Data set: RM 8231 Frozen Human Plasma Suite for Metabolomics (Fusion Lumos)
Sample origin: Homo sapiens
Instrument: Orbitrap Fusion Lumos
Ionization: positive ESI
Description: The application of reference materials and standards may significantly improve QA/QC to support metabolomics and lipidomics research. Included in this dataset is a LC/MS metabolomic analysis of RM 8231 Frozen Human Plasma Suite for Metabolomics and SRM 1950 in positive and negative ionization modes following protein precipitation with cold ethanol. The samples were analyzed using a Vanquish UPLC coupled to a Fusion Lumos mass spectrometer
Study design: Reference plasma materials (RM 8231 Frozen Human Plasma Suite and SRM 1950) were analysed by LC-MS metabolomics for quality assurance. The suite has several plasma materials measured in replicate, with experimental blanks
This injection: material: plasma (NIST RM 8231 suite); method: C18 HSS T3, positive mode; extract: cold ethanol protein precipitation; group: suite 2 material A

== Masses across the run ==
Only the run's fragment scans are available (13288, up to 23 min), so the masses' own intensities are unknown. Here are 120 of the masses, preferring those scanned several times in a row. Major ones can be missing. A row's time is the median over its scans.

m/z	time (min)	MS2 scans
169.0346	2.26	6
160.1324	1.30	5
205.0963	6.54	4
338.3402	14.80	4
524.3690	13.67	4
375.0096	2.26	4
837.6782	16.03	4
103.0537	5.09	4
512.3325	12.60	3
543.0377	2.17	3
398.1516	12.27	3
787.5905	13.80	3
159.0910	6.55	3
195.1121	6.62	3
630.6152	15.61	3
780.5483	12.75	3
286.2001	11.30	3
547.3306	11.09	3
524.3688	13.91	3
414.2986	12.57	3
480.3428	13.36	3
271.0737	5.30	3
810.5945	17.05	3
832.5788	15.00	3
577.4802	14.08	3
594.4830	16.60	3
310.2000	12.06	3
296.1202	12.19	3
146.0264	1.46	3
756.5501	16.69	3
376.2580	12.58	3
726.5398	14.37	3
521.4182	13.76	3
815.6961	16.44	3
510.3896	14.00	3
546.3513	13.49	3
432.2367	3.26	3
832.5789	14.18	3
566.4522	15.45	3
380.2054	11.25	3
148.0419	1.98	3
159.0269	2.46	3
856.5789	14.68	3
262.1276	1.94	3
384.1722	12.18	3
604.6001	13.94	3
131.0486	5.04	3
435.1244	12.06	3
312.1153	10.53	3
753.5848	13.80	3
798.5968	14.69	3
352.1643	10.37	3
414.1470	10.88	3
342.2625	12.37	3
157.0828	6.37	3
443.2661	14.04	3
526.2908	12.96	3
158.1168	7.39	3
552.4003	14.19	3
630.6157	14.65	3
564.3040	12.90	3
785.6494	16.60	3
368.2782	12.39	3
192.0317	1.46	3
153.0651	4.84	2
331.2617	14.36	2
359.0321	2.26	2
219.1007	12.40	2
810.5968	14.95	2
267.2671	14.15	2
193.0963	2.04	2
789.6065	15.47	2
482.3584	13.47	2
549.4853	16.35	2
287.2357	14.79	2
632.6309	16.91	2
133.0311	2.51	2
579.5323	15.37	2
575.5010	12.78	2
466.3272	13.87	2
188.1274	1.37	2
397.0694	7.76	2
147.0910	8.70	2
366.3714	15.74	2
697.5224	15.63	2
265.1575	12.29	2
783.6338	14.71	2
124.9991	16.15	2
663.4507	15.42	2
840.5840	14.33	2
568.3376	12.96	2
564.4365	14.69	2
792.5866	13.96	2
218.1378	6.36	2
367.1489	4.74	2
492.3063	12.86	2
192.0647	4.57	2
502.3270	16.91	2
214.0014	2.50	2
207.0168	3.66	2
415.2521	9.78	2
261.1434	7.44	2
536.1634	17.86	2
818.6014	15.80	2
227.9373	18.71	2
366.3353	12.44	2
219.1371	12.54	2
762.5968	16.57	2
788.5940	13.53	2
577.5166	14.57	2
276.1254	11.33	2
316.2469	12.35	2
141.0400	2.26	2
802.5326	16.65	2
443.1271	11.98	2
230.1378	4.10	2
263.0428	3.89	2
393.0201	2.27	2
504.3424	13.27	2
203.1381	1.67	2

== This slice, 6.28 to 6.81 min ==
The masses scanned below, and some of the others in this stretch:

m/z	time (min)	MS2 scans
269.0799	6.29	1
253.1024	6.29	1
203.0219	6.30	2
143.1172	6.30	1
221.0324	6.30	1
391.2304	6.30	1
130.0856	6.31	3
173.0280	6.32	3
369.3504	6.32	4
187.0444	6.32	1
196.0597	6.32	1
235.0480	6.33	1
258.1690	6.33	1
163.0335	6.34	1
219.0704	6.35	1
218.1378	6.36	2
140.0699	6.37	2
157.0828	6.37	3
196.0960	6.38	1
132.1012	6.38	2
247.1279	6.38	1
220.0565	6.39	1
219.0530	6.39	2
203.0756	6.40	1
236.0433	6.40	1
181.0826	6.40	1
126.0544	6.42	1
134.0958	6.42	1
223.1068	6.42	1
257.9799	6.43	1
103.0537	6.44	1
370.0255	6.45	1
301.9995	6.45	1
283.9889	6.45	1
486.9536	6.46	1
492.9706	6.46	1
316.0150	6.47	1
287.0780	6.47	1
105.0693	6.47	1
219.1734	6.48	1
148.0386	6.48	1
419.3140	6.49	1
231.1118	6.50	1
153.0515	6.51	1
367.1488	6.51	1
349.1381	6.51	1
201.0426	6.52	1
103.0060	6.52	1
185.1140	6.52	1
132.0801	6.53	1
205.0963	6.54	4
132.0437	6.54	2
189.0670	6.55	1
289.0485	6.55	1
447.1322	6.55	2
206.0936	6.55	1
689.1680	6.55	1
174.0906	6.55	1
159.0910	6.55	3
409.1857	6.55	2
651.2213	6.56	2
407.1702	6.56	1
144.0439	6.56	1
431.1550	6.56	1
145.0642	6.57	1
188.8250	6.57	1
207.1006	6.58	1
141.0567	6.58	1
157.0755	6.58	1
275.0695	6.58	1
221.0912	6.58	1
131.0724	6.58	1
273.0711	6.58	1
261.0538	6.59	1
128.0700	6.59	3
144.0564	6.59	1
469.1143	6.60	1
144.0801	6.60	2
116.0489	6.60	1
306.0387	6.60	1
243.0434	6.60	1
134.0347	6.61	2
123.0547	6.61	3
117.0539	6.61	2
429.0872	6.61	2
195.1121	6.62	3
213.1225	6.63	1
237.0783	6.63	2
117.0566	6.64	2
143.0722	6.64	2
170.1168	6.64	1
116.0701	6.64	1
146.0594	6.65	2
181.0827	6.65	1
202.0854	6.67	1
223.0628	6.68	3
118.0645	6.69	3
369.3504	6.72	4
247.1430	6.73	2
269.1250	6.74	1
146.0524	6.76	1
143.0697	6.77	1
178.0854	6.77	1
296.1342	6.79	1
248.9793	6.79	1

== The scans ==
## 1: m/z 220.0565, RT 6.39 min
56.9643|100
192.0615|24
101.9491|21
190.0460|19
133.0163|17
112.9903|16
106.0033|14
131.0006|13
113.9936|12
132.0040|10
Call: Neutral losses: CO to 192.0615, CH2O to 190.0460.

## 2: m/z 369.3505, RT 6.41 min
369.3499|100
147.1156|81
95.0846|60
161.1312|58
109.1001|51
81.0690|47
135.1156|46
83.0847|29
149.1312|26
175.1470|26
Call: The ion is C27H45+. Likely class: Steroids and steroid derivatives.
Fragment ions: m/z 81.0690 C6H9+; m/z 83.0847 C6H11+; m/z 95.0846 C7H11+; m/z 109.1001 C8H13+; m/z 135.1156 C10H15+; m/z 147.1156 C11H15+; m/z 149.1312 C11H17+; m/z 161.1312 C12H17+; m/z 175.1470 C13H19+; m/z 369.3499 precursor

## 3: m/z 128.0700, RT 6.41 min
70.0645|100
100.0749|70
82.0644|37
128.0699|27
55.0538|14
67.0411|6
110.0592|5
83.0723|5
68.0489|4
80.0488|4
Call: The ion is C6H10NO2+.
Fragment ions: m/z 55.0538 C4H7+; m/z 68.0489 C4H6N+; m/z 70.0645 C4H8N+; m/z 82.0644 C5H8N+; m/z 100.0749 C5H10NO+; m/z 110.0592 C6H8NO+; m/z 128.0699 precursor

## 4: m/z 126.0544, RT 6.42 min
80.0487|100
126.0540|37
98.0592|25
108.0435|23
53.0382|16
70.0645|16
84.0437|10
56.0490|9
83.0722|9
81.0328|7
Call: The ion is C6H8NO2+. May be an in-source fragment.
Fragment ions: m/z 53.0382 C4H5+; m/z 56.0490 C3H6N+; m/z 70.0645 C4H8N+; m/z 80.0487 C5H6N+; m/z 81.0328 C5H5O+; m/z 84.0437 C4H6NO+; m/z 98.0592 C5H8NO+; m/z 108.0435 C6H6NO+; m/z 126.0540 precursor

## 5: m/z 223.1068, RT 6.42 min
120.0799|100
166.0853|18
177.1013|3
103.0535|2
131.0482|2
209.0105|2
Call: Level 2: Glycyl-L-phenylalanine | C11H14N2O3 | [M+H]+ | NCC(=O)NC(Cc1ccccc1)C(=O)O. Class: Organic acids and derivatives / Carboxylic acids and derivatives.
Fragment ions: m/z 103.0535 C8H7+; m/z 120.0799 C8H10N+ phenylalanine immonium; m/z 131.0482 C9H7O+; m/z 166.0853 C9H12NO2+; m/z 177.1013 C10H13N2O+

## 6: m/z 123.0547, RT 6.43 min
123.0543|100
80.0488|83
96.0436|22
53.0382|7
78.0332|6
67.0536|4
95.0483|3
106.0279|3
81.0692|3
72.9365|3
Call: Neutral formula C6H6N2O ([M+H]+); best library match Nicotinamide, SMILES NC(=O)c1cccnc1. Compound class: Organoheterocyclic compounds > Pyridines and derivatives.
Fragment ions: m/z 53.0382 C4H5+; m/z 78.0332 C5H4N+; m/z 80.0488 C5H6N+; m/z 96.0436 C5H6NO+; m/z 106.0279 C6H4NO+; m/z 123.0543 precursor

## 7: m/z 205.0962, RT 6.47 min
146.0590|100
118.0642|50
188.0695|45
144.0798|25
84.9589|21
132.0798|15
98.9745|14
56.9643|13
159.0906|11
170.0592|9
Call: [M+H]+ of C11H12N2O2. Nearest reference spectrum Tryptophan, NC(Cc1c[nH]c2ccccc12)C(=O)O; the fit is partial, so an isomer is as likely. Belongs to Indoles and derivatives.
Fragment ions: m/z 118.0642 C8H8N+; m/z 132.0798 C9H10N+; m/z 144.0798 C10H10N+; m/z 146.0590 C9H8NO+; m/z 159.0906 C10H11N2+; m/z 170.0592 C11H8NO+; m/z 188.0695 C11H10NO2+

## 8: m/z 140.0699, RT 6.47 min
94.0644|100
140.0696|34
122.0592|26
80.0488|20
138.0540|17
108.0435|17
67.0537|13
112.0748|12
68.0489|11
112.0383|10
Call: The ion is C7H10NO2+.
Possible structures (probability): deferiprone, Cc1c(O)c(=O)ccn1C as [M+H]+ (0.07); 5-(hydroxymethyl)-1-methylpyrrole-2-carbaldehyde, Cn1c(C=O)ccc1CO as [M+H]+ (0.06); 1,4-dimethylpyridin-1-ium-2,3-diol, Cc1cc[n+](C)c(O)c1O as [M+H]+ (0.03); none of these (0.84)
Fragment ions: m/z 67.0537 C5H7+; m/z 68.0489 C4H6N+; m/z 80.0488 C5H6N+; m/z 94.0644 C6H8N+; m/z 108.0435 C6H6NO+; m/z 112.0383 C5H6NO2+; m/z 112.0748 C6H10NO+; m/z 122.0592 C7H8NO+; m/z 140.0696 precursor

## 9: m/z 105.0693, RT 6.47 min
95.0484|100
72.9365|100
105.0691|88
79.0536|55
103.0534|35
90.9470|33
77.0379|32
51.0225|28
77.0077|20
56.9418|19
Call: Ion formula probably C8H9+.

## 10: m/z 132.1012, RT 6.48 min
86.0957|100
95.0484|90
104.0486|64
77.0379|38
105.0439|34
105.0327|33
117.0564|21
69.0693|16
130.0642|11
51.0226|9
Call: C6H14NO2+; most likely C6H13NO2 as [M+H]+. No structure assigned.

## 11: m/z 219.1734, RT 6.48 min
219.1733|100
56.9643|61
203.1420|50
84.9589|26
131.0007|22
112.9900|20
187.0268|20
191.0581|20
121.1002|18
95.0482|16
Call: Ion formula probably C15H23O+. Some main peaks are unassigned, so the spectrum may be mixed.

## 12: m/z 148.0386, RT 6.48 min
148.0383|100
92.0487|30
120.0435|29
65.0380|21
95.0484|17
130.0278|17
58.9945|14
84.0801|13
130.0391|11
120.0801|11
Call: C8H6NO2+; most likely C8H5NO2 as [M+H]+. No structure assigned.

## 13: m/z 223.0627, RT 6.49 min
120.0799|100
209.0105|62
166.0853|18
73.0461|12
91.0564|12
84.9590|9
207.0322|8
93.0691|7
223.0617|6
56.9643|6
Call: Small ions: 120.0799 C8H10N+, 93.0691 C7H9+. Often a marker: 120.0799 (phenylalanine immonium); isomers are possible.

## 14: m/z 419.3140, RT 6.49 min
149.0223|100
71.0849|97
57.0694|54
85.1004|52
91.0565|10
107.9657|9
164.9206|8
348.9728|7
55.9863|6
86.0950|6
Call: Formula candidates: C26H43O4+ 0.79. The first would be C26H42O4 as [M+H]+. Assuming C26H43O4+: fragments: 149.0223 C8H5O3+, 85.1004 C6H13+, 71.0849 C5H11+, 57.0694 C4H9+.

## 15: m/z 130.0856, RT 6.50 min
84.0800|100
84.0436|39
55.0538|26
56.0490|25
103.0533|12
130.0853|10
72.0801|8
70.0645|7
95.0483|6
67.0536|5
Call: The ion is C6H12NO2+.
Fragment ions: m/z 55.0538 C4H7+; m/z 56.0490 C3H6N+; m/z 67.0536 C5H7+; m/z 70.0645 C4H8N+; m/z 72.0801 C4H10N+; m/z 84.0436 C4H6NO+; m/z 84.0800 C5H10N+; m/z 95.0483 C6H7O+; m/z 130.0853 precursor

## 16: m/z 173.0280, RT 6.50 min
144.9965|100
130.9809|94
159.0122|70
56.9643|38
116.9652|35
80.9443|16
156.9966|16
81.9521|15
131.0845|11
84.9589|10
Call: Likely inorganic or metal-containing ion. A better scan would help confirm this.

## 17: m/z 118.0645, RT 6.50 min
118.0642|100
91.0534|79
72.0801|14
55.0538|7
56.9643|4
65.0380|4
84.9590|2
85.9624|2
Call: The ion is C8H8N+. May be an in-source fragment.
Fragment ions: m/z 65.0380 C5H5+; m/z 91.0534 C7H7+

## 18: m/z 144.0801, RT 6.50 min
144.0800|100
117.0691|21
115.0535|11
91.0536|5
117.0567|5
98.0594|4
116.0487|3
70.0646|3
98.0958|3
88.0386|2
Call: The ion is C10H10N+.
Fragment ions: m/z 91.0536 C7H7+; m/z 115.0535 C9H7+; m/z 116.0487 C8H6N+; m/z 117.0567 C8H7N+•; m/z 117.0691 C9H9+; m/z 144.0800 precursor

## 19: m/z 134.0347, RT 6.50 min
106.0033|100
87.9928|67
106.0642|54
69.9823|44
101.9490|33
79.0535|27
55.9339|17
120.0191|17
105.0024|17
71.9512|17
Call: Neutral losses: C2H4 to 106.0033, C2H6O to 87.9928. Small ions: 79.0535 C6H7+.

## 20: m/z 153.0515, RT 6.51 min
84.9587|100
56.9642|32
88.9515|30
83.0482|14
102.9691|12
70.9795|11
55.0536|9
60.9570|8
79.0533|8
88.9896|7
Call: Ion formula probably C6H10NaO3+. Some main peaks are unassigned, so the spectrum may be mixed.

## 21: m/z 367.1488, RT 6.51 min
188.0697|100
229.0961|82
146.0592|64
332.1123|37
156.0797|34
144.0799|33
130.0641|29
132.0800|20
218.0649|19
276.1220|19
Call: Level 3: C17H22N2O7 | [M+H]+ | 1-beta-D-Glucopyranosyl-L-tryptophan or isomer | NC(Cc1cn(C2OC(CO)C(O)C(O)C2O)c2ccccc12)C(=O)O. Belongs to Nucleosides, nucleotides, and analogues / Nucleoside and nucleotide analogues.
Fragment ions: m/z 130.0641 C9H8N+; m/z 132.0800 C9H10N+; m/z 144.0799 C10H10N+; m/z 146.0592 C9H8NO+; m/z 156.0797 C11H10N+; m/z 188.0697 C11H10NO2+; m/z 218.0649 C8H12NO6+; m/z 229.0961 C13H13N2O2+; m/z 276.1220 C15H18NO4+

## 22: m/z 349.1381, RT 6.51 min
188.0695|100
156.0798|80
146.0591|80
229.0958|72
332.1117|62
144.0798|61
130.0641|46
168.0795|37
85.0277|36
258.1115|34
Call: Comes out with scan 21, and together they fit one molecule, C17H22N2O7, as [M+H]+ there and [M+H-H2O]+ here. That would make the ion C17H21N2O6+.
Fragment ions: m/z 85.0277 C4H5O2+; m/z 130.0641 C9H8N+; m/z 144.0798 C10H10N+; m/z 146.0591 C9H8NO+; m/z 156.0798 C11H10N+; m/z 168.0795 C12H10N+; m/z 188.0695 C11H10NO2+; m/z 229.0958 C13H13N2O2+; m/z 258.1115 C15H16NO3+

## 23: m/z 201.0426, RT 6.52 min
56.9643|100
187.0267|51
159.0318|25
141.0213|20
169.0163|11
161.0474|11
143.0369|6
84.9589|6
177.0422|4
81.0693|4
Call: Probably not a sample metabolite as such: calcium adduct ion, CaC7H13O4+.

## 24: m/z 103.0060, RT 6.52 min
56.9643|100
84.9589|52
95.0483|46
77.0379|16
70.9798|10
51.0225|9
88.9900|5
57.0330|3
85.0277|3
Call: Likely inorganic or metal-containing ion.

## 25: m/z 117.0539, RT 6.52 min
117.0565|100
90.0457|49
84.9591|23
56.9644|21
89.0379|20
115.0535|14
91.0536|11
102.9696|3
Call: No confident match or formula.

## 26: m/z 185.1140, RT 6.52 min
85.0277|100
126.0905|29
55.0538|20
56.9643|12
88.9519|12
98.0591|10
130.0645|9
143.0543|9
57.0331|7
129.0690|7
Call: Small ions: 126.0905 C7H12NO+.

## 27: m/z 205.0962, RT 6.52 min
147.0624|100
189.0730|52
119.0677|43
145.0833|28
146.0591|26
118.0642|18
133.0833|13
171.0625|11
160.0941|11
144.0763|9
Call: The ion is C11H13N2O2+. Some main peaks are unassigned, so the spectrum may be mixed.

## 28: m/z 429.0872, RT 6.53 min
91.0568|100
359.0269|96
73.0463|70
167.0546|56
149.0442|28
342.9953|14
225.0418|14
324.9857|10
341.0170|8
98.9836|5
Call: Likely siloxane background ion.

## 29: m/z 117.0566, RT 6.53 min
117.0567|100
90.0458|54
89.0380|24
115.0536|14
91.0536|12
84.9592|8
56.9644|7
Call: Neutral losses: HCN to 90.0458. Small ions: 89.0380 C7H5+.

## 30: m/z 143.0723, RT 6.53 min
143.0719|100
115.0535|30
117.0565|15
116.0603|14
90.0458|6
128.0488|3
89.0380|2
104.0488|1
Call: Neutral losses: HCN to 116.0603. Small ions: 128.0488 C9H6N+, 115.0535 C9H7+, 89.0380 C7H5+.

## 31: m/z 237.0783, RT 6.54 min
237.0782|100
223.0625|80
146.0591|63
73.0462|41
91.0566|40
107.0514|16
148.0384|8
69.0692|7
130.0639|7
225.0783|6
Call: Probably not a sample metabolite as such: calcium adduct ion, CaC6H18N4OCl+.

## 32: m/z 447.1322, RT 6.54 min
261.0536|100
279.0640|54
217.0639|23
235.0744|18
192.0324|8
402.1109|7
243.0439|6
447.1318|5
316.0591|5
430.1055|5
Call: Formula candidates: C22H25Cl2N4O2+ 0.34.

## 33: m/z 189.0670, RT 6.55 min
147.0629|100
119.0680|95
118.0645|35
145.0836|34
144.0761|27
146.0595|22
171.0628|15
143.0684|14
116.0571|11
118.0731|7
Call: Small ions: 118.0645 C8H8N+.

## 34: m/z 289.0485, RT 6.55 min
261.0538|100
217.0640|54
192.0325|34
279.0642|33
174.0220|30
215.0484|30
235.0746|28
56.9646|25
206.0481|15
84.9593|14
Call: Neutral losses: CO to 261.0538, C2H2O3 to 215.0484.

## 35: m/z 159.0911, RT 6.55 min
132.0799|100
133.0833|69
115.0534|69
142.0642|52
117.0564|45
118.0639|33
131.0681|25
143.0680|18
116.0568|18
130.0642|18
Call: The ion is C10H11N2+. Likely class: Indoles and derivatives.
Fragment ions: m/z 115.0534 C9H7+; m/z 117.0564 C8H7N+•; m/z 118.0639 C8H8N+; m/z 130.0642 C9H8N+; m/z 132.0799 C9H10N+; m/z 142.0642 C10H8N+

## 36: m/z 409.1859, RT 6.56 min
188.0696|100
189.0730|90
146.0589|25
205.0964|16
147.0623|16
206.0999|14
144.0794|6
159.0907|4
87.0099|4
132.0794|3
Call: Comes out with scan 7, and the two masses fit one molecule, C11H12N2O2, as [M+H]+ there and [2M+H]+ here. The ion is then C22H25N4O4+.
Fragment ions: m/z 144.0794 C10H10N+; m/z 146.0589 C9H8NO+; m/z 159.0907 C10H11N2+; m/z 188.0696 C11H10NO2+; m/z 205.0964 C11H13N2O2+

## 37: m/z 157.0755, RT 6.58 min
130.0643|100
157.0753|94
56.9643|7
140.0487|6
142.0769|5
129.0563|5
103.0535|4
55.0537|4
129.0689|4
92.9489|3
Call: The ion is C10H9N2+.
Fragment ions: m/z 103.0535 C8H7+; m/z 130.0643 C9H8N+; m/z 140.0487 C10H6N+; m/z 157.0753 precursor

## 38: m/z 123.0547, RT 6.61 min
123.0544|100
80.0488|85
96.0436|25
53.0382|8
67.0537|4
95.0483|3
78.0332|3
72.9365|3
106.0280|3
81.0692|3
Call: Nicotinamide, C6H6N2O, [M+H]+, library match (level 2). SMILES c1(C(N)=O)cccnc1. (Organoheterocyclic compounds / Pyridines and derivatives).
Fragment ions: m/z 53.0382 C4H5+; m/z 78.0332 C5H4N+; m/z 80.0488 C5H6N+; m/z 96.0436 C5H6NO+; m/z 106.0280 C6H4NO+; m/z 123.0544 precursor

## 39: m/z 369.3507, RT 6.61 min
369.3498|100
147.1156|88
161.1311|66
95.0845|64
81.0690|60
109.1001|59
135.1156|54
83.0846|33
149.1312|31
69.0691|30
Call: The ion is C27H45+. Likely class: Steroids and steroid derivatives.
Fragment ions: m/z 69.0691 C5H9+; m/z 81.0690 C6H9+; m/z 83.0846 C6H11+; m/z 95.0845 C7H11+; m/z 109.1001 C8H13+; m/z 135.1156 C10H15+; m/z 147.1156 C11H15+; m/z 149.1312 C11H17+; m/z 161.1311 C12H17+; m/z 369.3498 precursor

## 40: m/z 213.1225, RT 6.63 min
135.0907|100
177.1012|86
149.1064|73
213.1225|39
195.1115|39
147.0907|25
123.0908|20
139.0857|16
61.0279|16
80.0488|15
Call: The ion is C10H17N2O3+. Likely class: Diazines.
Fragment ions: m/z 61.0279 C2H5O2+; m/z 80.0488 C5H6N+; m/z 123.0908 C7H11N2+; m/z 135.0907 C8H11N2+; m/z 139.0857 C7H11N2O+; m/z 147.0907 C9H11N2+; m/z 149.1064 C9H13N2+; m/z 177.1012 C10H13N2O+; m/z 195.1115 C10H15N2O2+; m/z 213.1225 precursor

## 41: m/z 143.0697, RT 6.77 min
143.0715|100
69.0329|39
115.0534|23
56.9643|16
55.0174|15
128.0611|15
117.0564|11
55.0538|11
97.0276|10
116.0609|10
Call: C7H11O3+; most likely C7H10O3 as [M+H]+. No structure assigned.
Possible structures for C7H10O3 [M+H]+ (probability): 2-ethyl-3-methoxy-2H-furan-5-one, CCC1OC(=O)C=C1OC (0.11); 2,3-dimethoxycyclopent-2-en-1-one, COC1=C(OC)C(=O)CC1 (0.09); mesifurane, COC1=C(C)OC(C)C1=O (0.04); none of these (0.76)
Fragment ions: m/z 55.0174 C3H3O+; m/z 55.0538 C4H7+; m/z 69.0329 C4H5O+; m/z 97.0276 C5H5O2+

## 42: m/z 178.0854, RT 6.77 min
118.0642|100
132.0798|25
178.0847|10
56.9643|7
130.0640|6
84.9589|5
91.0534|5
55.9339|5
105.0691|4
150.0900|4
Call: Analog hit: a known compound | CC(=O)N1CCc2ccccc2C1CC(=O)O | [M+H]+ | delta -56.0262 | -C3H4O. (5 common, 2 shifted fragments) Likely C10H11NO2, observed as [M+H]+. The formula is firmer than the structure.
Fragment ions: m/z 91.0534 C7H7+; m/z 105.0691 C8H9+; m/z 118.0642 C8H8N+; m/z 132.0798 C9H10N+; m/z 178.0847 precursor

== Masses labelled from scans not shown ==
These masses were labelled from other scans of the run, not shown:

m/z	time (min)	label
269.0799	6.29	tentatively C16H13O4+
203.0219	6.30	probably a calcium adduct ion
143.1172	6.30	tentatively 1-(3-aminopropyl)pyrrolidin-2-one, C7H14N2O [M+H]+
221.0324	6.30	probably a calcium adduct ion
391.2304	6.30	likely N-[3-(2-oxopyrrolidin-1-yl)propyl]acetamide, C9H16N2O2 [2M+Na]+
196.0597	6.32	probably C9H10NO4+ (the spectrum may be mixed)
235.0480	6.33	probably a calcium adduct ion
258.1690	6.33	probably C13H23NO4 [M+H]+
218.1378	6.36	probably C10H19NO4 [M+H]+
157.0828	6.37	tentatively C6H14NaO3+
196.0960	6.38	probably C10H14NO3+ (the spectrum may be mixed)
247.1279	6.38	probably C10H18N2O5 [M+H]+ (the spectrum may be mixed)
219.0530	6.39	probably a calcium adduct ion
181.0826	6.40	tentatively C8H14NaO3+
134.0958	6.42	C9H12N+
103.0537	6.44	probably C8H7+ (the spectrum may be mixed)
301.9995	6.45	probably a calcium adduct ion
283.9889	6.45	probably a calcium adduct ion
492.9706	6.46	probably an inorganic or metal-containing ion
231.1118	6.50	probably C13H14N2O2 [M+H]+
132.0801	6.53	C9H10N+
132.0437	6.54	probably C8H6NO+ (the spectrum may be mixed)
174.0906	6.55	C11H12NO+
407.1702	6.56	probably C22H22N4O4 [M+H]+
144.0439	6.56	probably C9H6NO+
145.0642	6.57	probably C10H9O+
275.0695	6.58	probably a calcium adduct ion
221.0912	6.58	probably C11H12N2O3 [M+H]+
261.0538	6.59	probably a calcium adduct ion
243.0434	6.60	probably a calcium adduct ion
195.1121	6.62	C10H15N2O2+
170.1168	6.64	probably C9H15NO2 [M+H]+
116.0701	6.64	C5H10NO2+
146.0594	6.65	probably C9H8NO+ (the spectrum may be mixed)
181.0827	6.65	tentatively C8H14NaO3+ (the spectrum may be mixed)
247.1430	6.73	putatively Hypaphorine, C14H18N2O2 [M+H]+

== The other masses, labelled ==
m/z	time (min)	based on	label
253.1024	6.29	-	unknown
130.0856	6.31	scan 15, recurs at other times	C6H12NO2+ (perhaps background, or a peak's tail)
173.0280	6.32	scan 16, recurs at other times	probably an inorganic or metal-containing ion (perhaps background, or a peak's tail)
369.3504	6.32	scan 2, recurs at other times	C27H45+ (perhaps background, or a peak's tail)
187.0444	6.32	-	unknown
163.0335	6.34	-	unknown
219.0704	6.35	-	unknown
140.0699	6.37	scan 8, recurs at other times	C7H10NO2+ (perhaps background, or a peak's tail)
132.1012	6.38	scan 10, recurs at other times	probably C6H13NO2 [M+H]+ (perhaps background, or a peak's tail)
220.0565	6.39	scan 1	unknown
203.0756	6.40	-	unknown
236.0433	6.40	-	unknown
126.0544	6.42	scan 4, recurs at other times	C6H8NO2+ (perhaps background, or a peak's tail)
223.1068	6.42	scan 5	putatively Glycyl-L-phenylalanine, C11H14N2O3 [M+H]+
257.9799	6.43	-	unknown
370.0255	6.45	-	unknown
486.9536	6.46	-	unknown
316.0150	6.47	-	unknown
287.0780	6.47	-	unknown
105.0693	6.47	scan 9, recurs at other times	tentatively C8H9+ (perhaps background, or a peak's tail)
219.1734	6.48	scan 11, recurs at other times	tentatively C15H23O+ (the spectrum may be mixed) (perhaps background, or a peak's tail)
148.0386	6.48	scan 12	probably C8H5NO2 [M+H]+
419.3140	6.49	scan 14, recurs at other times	unknown (perhaps background, or a peak's tail)
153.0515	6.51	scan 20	tentatively C6H10NaO3+ (the spectrum may be mixed)
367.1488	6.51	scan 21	tentatively 1-beta-D-Glucopyranosyl-L-tryptophan or an isomer, C17H22N2O7 [M+H]+
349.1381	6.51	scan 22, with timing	probably [M+H-H2O]+ of the molecule that gives 367.1488 (tentatively 1-beta-D-Glucopyranosyl-L-tryptophan or an isomer)
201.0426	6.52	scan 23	probably a calcium adduct ion
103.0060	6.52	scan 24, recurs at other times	probably an inorganic or metal-containing ion (perhaps background, or a peak's tail)
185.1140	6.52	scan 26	unknown
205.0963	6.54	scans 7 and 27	tentatively Tryptophan or an isomer, C11H12N2O2 [M+H]+
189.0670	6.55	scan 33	unknown
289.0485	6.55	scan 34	unknown
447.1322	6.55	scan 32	unknown
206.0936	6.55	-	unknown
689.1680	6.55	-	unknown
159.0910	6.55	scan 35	C10H11N2+
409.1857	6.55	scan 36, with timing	probably [2M+H]+ of the molecule that gives 205.0963 (tentatively Tryptophan or an isomer)
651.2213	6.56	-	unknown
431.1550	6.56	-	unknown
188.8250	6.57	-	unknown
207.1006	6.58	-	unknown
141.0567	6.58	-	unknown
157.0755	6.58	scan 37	C10H9N2+
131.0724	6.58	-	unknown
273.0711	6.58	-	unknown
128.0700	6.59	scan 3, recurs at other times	C6H10NO2+ (perhaps background, or a peak's tail)
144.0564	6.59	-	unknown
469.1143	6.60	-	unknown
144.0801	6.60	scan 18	C10H10N+
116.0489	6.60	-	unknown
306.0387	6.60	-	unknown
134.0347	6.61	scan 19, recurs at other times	unknown (perhaps background, or a peak's tail)
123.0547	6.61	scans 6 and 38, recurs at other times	putatively Nicotinamide, C6H6N2O [M+H]+ (perhaps background, or a peak's tail)
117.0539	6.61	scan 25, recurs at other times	unknown (perhaps background, or a peak's tail)
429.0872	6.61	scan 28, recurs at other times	probably a siloxane background ion (perhaps background, or a peak's tail)
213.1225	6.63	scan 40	C10H17N2O3+
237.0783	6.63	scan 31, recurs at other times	probably a calcium adduct ion (perhaps background, or a peak's tail)
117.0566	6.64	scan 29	unknown
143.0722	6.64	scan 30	unknown
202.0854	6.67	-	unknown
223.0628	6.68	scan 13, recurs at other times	unknown (perhaps background, or a peak's tail)
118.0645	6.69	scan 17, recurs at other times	C8H8N+ (perhaps background, or a peak's tail)
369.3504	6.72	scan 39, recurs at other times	C27H45+ (perhaps background, or a peak's tail)
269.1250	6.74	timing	probably [M+Na]+ of the molecule that gives 247.1430 (putatively Hypaphorine)
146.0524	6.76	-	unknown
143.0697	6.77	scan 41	probably C7H10O3 [M+H]+
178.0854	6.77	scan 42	probably C10H11NO2 [M+H]+
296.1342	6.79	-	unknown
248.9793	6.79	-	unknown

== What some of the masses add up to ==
- At 6.51 min, 2 masses probably come from one molecule, tentatively 1-beta-D-Glucopyranosyl-L-tryptophan or an isomer (C17H22N2O7): 367.1488 [M+H]+ and 349.1381 [M+H-H2O]+.
- At 6.54 min, 2 masses probably come from one molecule, tentatively Tryptophan or an isomer (C11H12N2O2): 205.0963 [M+H]+ and 409.1857 [2M+H]+.
- At 6.73 min, 2 masses probably come from one molecule, putatively Hypaphorine (C14H18N2O2): 247.1430 [M+H]+ and 269.1250 [M+Na]+.